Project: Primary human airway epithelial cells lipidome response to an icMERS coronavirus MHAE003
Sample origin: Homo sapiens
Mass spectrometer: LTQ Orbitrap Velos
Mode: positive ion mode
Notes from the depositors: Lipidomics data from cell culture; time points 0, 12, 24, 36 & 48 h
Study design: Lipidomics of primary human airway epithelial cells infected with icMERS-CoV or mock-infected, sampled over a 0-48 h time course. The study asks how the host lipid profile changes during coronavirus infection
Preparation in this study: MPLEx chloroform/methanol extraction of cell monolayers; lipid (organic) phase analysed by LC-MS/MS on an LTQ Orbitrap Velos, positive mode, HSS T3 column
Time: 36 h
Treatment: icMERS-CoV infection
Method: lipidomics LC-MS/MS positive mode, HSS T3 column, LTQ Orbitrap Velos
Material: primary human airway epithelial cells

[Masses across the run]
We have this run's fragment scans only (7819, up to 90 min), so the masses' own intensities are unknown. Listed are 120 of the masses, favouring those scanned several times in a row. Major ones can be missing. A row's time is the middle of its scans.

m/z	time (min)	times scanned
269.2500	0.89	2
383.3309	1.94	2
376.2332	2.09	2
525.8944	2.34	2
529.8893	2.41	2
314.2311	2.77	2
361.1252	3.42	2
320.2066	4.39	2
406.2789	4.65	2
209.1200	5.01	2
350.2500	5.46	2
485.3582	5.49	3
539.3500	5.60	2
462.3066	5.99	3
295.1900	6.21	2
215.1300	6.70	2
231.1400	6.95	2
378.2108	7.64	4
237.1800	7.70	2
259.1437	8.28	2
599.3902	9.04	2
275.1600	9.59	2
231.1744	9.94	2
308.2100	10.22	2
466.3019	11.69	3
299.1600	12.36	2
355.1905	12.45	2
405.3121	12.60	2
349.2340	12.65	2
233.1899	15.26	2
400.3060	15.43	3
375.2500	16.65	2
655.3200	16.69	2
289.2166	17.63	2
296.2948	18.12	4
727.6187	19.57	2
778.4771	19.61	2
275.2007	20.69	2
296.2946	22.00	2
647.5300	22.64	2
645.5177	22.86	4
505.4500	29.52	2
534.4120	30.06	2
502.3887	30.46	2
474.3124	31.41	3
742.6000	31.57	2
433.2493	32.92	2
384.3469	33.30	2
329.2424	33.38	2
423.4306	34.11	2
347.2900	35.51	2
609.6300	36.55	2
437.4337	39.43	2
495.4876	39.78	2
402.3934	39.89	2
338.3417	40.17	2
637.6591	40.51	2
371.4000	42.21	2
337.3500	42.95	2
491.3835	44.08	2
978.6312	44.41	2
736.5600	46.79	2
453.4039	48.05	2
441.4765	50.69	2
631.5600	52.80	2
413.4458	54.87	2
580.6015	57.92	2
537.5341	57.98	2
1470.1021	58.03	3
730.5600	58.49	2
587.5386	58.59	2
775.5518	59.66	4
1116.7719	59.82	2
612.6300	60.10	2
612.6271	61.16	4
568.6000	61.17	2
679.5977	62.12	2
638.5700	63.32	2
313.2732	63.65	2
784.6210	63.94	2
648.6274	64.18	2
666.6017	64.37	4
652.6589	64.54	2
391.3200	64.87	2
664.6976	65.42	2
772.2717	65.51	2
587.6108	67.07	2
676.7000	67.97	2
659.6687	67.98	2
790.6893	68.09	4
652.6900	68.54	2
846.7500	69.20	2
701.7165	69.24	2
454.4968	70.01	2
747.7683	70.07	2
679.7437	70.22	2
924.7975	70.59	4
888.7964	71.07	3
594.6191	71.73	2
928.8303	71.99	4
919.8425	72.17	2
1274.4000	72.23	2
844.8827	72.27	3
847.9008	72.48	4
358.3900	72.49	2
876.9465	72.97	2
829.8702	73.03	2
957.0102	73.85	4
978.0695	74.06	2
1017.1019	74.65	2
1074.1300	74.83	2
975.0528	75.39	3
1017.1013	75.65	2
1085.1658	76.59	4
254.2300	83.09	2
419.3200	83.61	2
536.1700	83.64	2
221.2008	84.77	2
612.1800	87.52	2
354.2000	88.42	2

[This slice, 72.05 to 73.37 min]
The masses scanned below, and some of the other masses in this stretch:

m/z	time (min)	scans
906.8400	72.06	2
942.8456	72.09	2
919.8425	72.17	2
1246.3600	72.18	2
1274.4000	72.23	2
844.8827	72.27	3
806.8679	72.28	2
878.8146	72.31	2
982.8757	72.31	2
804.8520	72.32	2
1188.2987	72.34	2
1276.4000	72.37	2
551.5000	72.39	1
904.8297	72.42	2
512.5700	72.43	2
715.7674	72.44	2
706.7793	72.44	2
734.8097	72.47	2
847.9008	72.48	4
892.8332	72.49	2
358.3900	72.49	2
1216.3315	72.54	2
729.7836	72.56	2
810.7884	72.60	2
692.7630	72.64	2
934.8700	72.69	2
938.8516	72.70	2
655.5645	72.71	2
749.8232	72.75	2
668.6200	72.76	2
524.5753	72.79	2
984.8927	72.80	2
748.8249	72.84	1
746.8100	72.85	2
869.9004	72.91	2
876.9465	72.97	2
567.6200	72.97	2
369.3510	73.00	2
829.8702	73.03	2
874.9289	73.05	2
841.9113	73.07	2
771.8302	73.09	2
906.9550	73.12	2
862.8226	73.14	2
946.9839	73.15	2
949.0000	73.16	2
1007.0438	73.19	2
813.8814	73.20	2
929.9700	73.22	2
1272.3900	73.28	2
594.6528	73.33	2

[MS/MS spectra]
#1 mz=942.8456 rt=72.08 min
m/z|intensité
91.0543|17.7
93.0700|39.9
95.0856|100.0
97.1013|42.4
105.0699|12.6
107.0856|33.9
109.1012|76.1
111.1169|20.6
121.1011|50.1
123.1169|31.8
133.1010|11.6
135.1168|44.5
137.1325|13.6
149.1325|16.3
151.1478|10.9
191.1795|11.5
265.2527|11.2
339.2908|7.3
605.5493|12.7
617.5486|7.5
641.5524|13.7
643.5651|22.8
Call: triacylglycerol; TG 57:4; C60H108O6; [M+NH4]+. Only the total of carbons and double bonds is known.
Peak formulas, by exact mass: 91.0543 C7H7+; 93.0700 C7H9+; 95.0856 C7H11+; 97.1013 C7H13+; 105.0699 C8H9+; 107.0856 C8H11+; 109.1012 C8H13+; 111.1169 C8H15+; 121.1011 C9H13+; 123.1169 C9H15+; 133.1010 C10H13+; 135.1168 C10H15+; 137.1325 C10H17+; 149.1325 C11H17+; 151.1478 C11H19+; 191.1795 C14H23+; 265.2527 C18H33O+; 339.2908 C21H39O3+; 605.5493 C39H73O4+; 617.5486 C40H73O4+; 641.5524 C42H73O4+; 643.5651 C42H75O4+

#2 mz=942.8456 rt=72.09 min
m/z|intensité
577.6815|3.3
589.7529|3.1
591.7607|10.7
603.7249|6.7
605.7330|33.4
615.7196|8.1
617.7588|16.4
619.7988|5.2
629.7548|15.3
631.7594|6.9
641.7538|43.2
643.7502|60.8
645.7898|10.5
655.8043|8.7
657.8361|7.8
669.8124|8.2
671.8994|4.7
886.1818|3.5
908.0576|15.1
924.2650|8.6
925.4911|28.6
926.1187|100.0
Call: Tentative composition C60H112NO6+.

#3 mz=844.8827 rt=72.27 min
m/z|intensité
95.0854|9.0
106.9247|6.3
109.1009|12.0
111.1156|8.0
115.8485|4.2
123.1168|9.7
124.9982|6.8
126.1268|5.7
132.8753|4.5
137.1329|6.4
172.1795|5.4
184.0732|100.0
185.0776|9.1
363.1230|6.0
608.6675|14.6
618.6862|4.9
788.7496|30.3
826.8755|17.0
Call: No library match. No confident formula. Neutral losses: H2O to 826.8755. Small ions: 137.1329 C10H17+, 126.1268 C8H16N+, 123.1168 C9H15+, 111.1156 C8H15+, 109.1009 C8H13+, 95.0854 C7H11+.

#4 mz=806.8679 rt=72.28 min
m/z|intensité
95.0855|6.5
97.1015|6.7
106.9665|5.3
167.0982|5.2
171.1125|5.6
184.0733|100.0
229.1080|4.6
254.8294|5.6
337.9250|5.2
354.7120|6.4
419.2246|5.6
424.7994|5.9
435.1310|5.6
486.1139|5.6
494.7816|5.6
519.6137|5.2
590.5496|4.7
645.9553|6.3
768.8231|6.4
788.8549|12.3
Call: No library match. No confident formula. Neutral losses: H2O to 788.8549. Small ions: 97.1015 C7H13+, 95.0855 C7H11+.

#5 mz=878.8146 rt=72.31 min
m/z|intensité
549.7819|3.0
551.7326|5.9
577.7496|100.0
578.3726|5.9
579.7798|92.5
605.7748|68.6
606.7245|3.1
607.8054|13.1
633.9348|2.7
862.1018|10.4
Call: The ion is C55H108NO6+. This scan alone may not settle the call.

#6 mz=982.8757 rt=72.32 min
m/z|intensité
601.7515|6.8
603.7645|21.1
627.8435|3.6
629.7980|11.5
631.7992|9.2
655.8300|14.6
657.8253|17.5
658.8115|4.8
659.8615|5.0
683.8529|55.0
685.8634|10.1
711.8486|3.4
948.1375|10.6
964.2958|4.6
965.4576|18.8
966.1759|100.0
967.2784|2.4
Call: The ion is C63H116NO6+. This scan alone may not settle the call.

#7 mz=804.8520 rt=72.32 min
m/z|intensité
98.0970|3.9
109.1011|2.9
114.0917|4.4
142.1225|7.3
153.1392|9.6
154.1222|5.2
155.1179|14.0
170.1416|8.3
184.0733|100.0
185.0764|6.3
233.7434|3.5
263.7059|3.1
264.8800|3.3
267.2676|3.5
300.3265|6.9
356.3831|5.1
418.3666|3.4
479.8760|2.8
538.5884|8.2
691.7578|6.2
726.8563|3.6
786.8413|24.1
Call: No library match. No confident formula. Neutral losses: H2O to 786.8413. Small ions: 153.1392 C9H17N2+.

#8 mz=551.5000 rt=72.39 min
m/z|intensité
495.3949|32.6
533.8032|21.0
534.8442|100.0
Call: Tentative composition C35H67O4+. This scan alone may not settle the call.

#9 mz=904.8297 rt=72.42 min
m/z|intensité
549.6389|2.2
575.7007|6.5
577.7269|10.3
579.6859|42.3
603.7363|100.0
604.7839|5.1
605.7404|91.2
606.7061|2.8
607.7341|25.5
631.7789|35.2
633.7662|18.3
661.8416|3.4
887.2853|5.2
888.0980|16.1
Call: Tentative composition C57H110NO6+.

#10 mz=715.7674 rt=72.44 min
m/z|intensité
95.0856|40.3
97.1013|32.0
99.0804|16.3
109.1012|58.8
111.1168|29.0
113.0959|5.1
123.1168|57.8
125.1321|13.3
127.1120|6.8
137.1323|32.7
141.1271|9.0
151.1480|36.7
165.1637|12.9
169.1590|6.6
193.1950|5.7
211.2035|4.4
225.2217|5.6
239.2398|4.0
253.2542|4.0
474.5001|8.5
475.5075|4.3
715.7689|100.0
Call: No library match. Ranked ion formulas (unconfirmed): C50H99O+ 0.59. Top candidate: [M+H]+ of C50H98O. If C50H99O+: assigned ions: 253.2542 C17H33O+, 225.2217 C15H29O+, 193.1950 C14H25+, 169.1590 C11H21O+, 165.1637 C12H21+, 151.1480 C11H19+, 141.1271 C9H17O+, 137.1323 C10H17+, 127.1120 C8H15O+, 125.1321 C9H17+, 123.1168 C9H15+, 113.0959 C7H13O+, 111.1168 C8H15+, 109.1012 C8H13+, 99.0804 C6H11O+, 97.1013 C7H13+, 95.0856 C7H11+.

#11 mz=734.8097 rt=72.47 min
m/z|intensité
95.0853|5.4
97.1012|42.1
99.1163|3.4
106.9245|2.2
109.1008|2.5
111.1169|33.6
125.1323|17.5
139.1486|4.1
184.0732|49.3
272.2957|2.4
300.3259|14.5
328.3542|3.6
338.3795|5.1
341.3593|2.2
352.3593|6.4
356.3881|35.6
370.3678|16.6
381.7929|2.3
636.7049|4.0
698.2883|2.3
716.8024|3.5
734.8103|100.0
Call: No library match. No confident formula. Small ions: 139.1486 C10H19+, 125.1323 C9H17+, 111.1169 C8H15+, 99.1163 C7H15+, 97.1012 C7H13+, 95.0853 C7H11+.

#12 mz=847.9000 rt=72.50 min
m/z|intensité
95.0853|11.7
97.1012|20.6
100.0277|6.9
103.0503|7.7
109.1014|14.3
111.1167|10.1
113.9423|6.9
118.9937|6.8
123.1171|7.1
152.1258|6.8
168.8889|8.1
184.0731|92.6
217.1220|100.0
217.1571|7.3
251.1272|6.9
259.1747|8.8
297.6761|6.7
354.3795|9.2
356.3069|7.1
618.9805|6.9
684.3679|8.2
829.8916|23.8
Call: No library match. No confident formula. Neutral losses: H2O to 829.8916. Small ions: 123.1171 C9H15+, 111.1167 C8H15+, 109.1014 C8H13+, 97.1012 C7H13+, 95.0853 C7H11+.

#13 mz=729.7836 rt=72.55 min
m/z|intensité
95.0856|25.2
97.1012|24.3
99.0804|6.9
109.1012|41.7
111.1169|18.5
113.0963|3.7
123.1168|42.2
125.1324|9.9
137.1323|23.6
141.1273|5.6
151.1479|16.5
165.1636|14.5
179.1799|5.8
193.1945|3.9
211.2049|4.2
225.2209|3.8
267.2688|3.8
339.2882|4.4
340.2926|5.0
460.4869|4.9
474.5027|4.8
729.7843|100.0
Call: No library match. Ranked ion formulas (unconfirmed): C51H101O+ 0.86. Top candidate: [M+H]+ of C51H100O. If C51H101O+: assigned ions: 267.2688 C18H35O+, 225.2209 C15H29O+, 211.2049 C14H27O+, 193.1945 C14H25+, 179.1799 C13H23+, 165.1636 C12H21+, 151.1479 C11H19+, 141.1273 C9H17O+, 137.1323 C10H17+, 125.1324 C9H17+, 123.1168 C9H15+, 113.0963 C7H13O+, 111.1169 C8H15+, 109.1012 C8H13+, 99.0804 C6H11O+, 97.1012 C7H13+, 95.0856 C7H11+.

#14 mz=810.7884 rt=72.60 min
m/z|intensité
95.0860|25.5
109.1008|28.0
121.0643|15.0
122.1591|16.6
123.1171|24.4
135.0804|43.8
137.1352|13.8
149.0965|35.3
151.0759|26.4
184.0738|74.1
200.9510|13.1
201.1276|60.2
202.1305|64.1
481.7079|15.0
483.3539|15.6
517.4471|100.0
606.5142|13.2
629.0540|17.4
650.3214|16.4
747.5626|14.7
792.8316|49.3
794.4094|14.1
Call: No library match. No confident formula. Small ions: 123.1171 C9H15+, 109.1008 C8H13+, 95.0860 C7H11+.

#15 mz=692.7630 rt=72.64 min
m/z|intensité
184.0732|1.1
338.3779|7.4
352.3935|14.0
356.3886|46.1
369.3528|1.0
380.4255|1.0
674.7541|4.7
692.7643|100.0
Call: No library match. Ranked ion formulas (unconfirmed): C47H98NO+ 0.89. Top candidate: [M+H]+ of C47H97NO. If C47H98NO+: fragment formulas: 674.7541 C47H96N+, 356.3886 C23H50NO+, 352.3935 C24H50N+, 338.3779 C23H48N+. Neutral losses: H2O to 674.7541.

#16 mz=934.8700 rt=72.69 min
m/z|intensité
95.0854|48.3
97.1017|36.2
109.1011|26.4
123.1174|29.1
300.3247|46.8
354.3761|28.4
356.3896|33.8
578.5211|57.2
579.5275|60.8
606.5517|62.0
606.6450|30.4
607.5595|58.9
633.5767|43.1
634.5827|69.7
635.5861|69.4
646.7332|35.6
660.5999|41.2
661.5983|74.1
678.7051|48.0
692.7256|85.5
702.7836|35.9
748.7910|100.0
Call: Tentative composition C59H114NO6+. Confidence 0.87. Likely class: Glycerolipids. The selected precursor is its M+2 isotope peak.

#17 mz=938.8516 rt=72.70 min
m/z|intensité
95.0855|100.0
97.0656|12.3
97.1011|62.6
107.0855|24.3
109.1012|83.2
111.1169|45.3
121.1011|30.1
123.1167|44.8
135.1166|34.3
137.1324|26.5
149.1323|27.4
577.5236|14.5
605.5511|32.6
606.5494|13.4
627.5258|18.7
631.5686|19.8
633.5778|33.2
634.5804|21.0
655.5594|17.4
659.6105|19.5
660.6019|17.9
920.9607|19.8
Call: Tentative composition C61H112NO5+. This scan alone may not settle the call. Confidence 0.75.
Peak formulas, by exact mass: 95.0855 C7H11+; 97.0656 C6H9O+; 97.1011 C7H13+; 107.0855 C8H11+; 109.1012 C8H13+; 111.1169 C8H15+; 121.1011 C9H13+; 123.1167 C9H15+; 135.1166 C10H15+; 137.1324 C10H17+; 149.1323 C11H17+; 577.5236 C40H67NO+•; 605.5511 C39H73O4+; 606.5494 C38H72NO4+; 627.5258 C40H69NO4+•; 631.5686 C41H75O4+; 633.5778 C41H77O4+; 634.5804 C40H76NO4+; 660.6019 C43H80O4+•

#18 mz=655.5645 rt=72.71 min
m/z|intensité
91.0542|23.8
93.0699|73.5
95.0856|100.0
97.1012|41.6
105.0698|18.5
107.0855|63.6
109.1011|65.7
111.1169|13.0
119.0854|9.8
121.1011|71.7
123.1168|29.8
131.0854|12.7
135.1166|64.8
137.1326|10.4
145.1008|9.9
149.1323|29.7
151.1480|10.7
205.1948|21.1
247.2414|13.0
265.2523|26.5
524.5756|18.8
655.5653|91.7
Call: C43H75O4+; most likely C43H76O5 as [M+H-H2O]+. No structure assigned. Confidence 0.75.
Peak formulas, by exact mass: 91.0542 C7H7+; 93.0699 C7H9+; 95.0856 C7H11+; 97.1012 C7H13+; 105.0698 C8H9+; 107.0855 C8H11+; 109.1011 C8H13+; 111.1169 C8H15+; 119.0854 C9H11+; 121.1011 C9H13+; 123.1168 C9H15+; 131.0854 C10H11+; 135.1166 C10H15+; 137.1326 C10H17+; 145.1008 C11H13+; 149.1323 C11H17+; 151.1480 C11H19+; 205.1948 C15H25+; 247.2414 C18H31+; 265.2523 C18H33O+; 655.5653 precursor

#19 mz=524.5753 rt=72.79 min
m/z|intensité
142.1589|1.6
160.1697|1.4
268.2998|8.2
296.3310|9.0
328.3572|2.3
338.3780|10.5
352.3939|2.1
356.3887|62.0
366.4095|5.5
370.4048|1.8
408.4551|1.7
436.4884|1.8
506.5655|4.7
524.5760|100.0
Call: The ion is C35H74NO+. Confidence 0.98. Likely class: Organonitrogen compounds.
Peak formulas, by exact mass: 268.2998 C18H38N+; 296.3310 C20H42N+; 338.3780 C23H48N+; 356.3887 C23H50NO+; 366.4095 C25H52N+; 506.5655 C35H72N+ (loss of H2O); 524.5760 precursor

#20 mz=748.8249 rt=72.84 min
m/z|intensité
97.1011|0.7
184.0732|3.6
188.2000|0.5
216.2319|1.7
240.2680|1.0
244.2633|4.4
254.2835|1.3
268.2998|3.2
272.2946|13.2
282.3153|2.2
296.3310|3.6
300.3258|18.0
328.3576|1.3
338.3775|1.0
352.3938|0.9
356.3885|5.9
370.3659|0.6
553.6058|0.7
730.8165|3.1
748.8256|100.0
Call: Precursor ion composition C51H106NO+; no structure assigned.
Peak formulas, by exact mass: 216.2319 C13H30NO+; 240.2680 C16H34N+; 244.2633 C15H34NO+; 254.2835 C17H36N+; 268.2998 C18H38N+; 272.2946 C17H38NO+; 282.3153 C19H40N+; 296.3310 C20H42N+; 300.3258 C19H42NO+; 328.3576 C21H46NO+; 338.3775 C23H48N+; 352.3938 C24H50N+; 356.3885 C23H50NO+; 730.8165 C51H104N+ (loss of H2O); 748.8256 precursor

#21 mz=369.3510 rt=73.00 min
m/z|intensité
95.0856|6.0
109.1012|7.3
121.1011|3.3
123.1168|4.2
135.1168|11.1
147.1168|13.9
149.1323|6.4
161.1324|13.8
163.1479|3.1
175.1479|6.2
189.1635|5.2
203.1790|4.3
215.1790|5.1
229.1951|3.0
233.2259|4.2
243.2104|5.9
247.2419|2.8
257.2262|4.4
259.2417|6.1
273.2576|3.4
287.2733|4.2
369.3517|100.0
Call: The ion is C27H45+. Confidence 1.00.
Peak formulas, by exact mass: 95.0856 C7H11+; 109.1012 C8H13+; 121.1011 C9H13+; 123.1168 C9H15+; 135.1168 C10H15+; 147.1168 C11H15+; 149.1323 C11H17+; 161.1324 C12H17+; 163.1479 C12H19+; 175.1479 C13H19+; 189.1635 C14H21+; 203.1790 C15H23+; 215.1790 C16H23+; 229.1951 C17H25+; 233.2259 C17H29+; 243.2104 C18H27+; 247.2419 C18H31+; 257.2262 C19H29+; 259.2417 C19H31+; 273.2576 C20H33+ (loss of C7H12); 287.2733 C21H35+ (loss of C6H10); 369.3517 precursor

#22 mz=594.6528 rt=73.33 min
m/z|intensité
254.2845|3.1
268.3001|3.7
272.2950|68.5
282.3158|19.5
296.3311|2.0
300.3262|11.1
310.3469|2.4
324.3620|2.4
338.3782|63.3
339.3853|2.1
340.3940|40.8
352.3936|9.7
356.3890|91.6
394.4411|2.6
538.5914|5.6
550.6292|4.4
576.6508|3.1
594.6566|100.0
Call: The ion is C40H84NO+. Confidence 0.97.
Peak formulas, by exact mass: 268.3001 C18H38N+; 272.2950 C17H38NO+; 282.3158 C19H40N+; 300.3262 C19H42NO+; 338.3782 C23H48N+; 340.3940 C23H50N+; 352.3936 C24H50N+; 356.3890 C23H50NO+; 538.5914 C36H76NO+ (loss of C4H8); 550.6292 C38H80N+ (loss of C2H4O); 594.6566 precursor

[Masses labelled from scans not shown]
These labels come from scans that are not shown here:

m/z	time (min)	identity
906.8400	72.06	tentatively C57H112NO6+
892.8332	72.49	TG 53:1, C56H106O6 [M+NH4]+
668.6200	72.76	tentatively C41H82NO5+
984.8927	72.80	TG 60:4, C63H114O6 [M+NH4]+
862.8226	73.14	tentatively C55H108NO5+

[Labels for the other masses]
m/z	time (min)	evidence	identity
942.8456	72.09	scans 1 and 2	TG 57:4, C60H108O6 [M+NH4]+
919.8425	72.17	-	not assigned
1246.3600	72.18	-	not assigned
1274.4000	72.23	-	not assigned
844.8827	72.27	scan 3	not assigned
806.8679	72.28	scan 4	not assigned
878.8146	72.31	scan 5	probably C55H108NO6+
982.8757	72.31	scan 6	probably C63H116NO6+
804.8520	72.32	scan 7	not assigned
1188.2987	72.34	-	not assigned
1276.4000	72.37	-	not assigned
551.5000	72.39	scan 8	tentatively C35H67O4+
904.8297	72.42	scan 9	tentatively C57H110NO6+
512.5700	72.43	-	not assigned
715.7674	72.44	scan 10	not assigned
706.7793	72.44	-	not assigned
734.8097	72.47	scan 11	not assigned
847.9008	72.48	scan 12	not assigned
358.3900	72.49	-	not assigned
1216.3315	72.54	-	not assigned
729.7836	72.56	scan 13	not assigned
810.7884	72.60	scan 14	not assigned
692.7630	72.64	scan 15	not assigned
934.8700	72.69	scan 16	perhaps an isotope peak of C59H114NO6+
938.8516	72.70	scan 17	tentatively C61H112NO5+
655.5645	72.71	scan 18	probably C43H76O5 [M+H-H2O]+
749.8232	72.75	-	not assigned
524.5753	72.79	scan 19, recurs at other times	C35H74NO+ (perhaps background, or a peak's tail)
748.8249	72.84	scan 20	C51H106NO+
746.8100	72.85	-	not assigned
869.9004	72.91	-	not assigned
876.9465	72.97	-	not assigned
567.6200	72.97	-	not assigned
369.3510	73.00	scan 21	C27H45+
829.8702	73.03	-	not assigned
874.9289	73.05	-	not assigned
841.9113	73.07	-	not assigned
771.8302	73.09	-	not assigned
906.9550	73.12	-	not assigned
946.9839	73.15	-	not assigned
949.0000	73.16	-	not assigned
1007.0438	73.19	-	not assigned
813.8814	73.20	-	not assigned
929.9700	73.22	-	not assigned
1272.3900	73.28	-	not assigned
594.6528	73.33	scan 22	C40H84NO+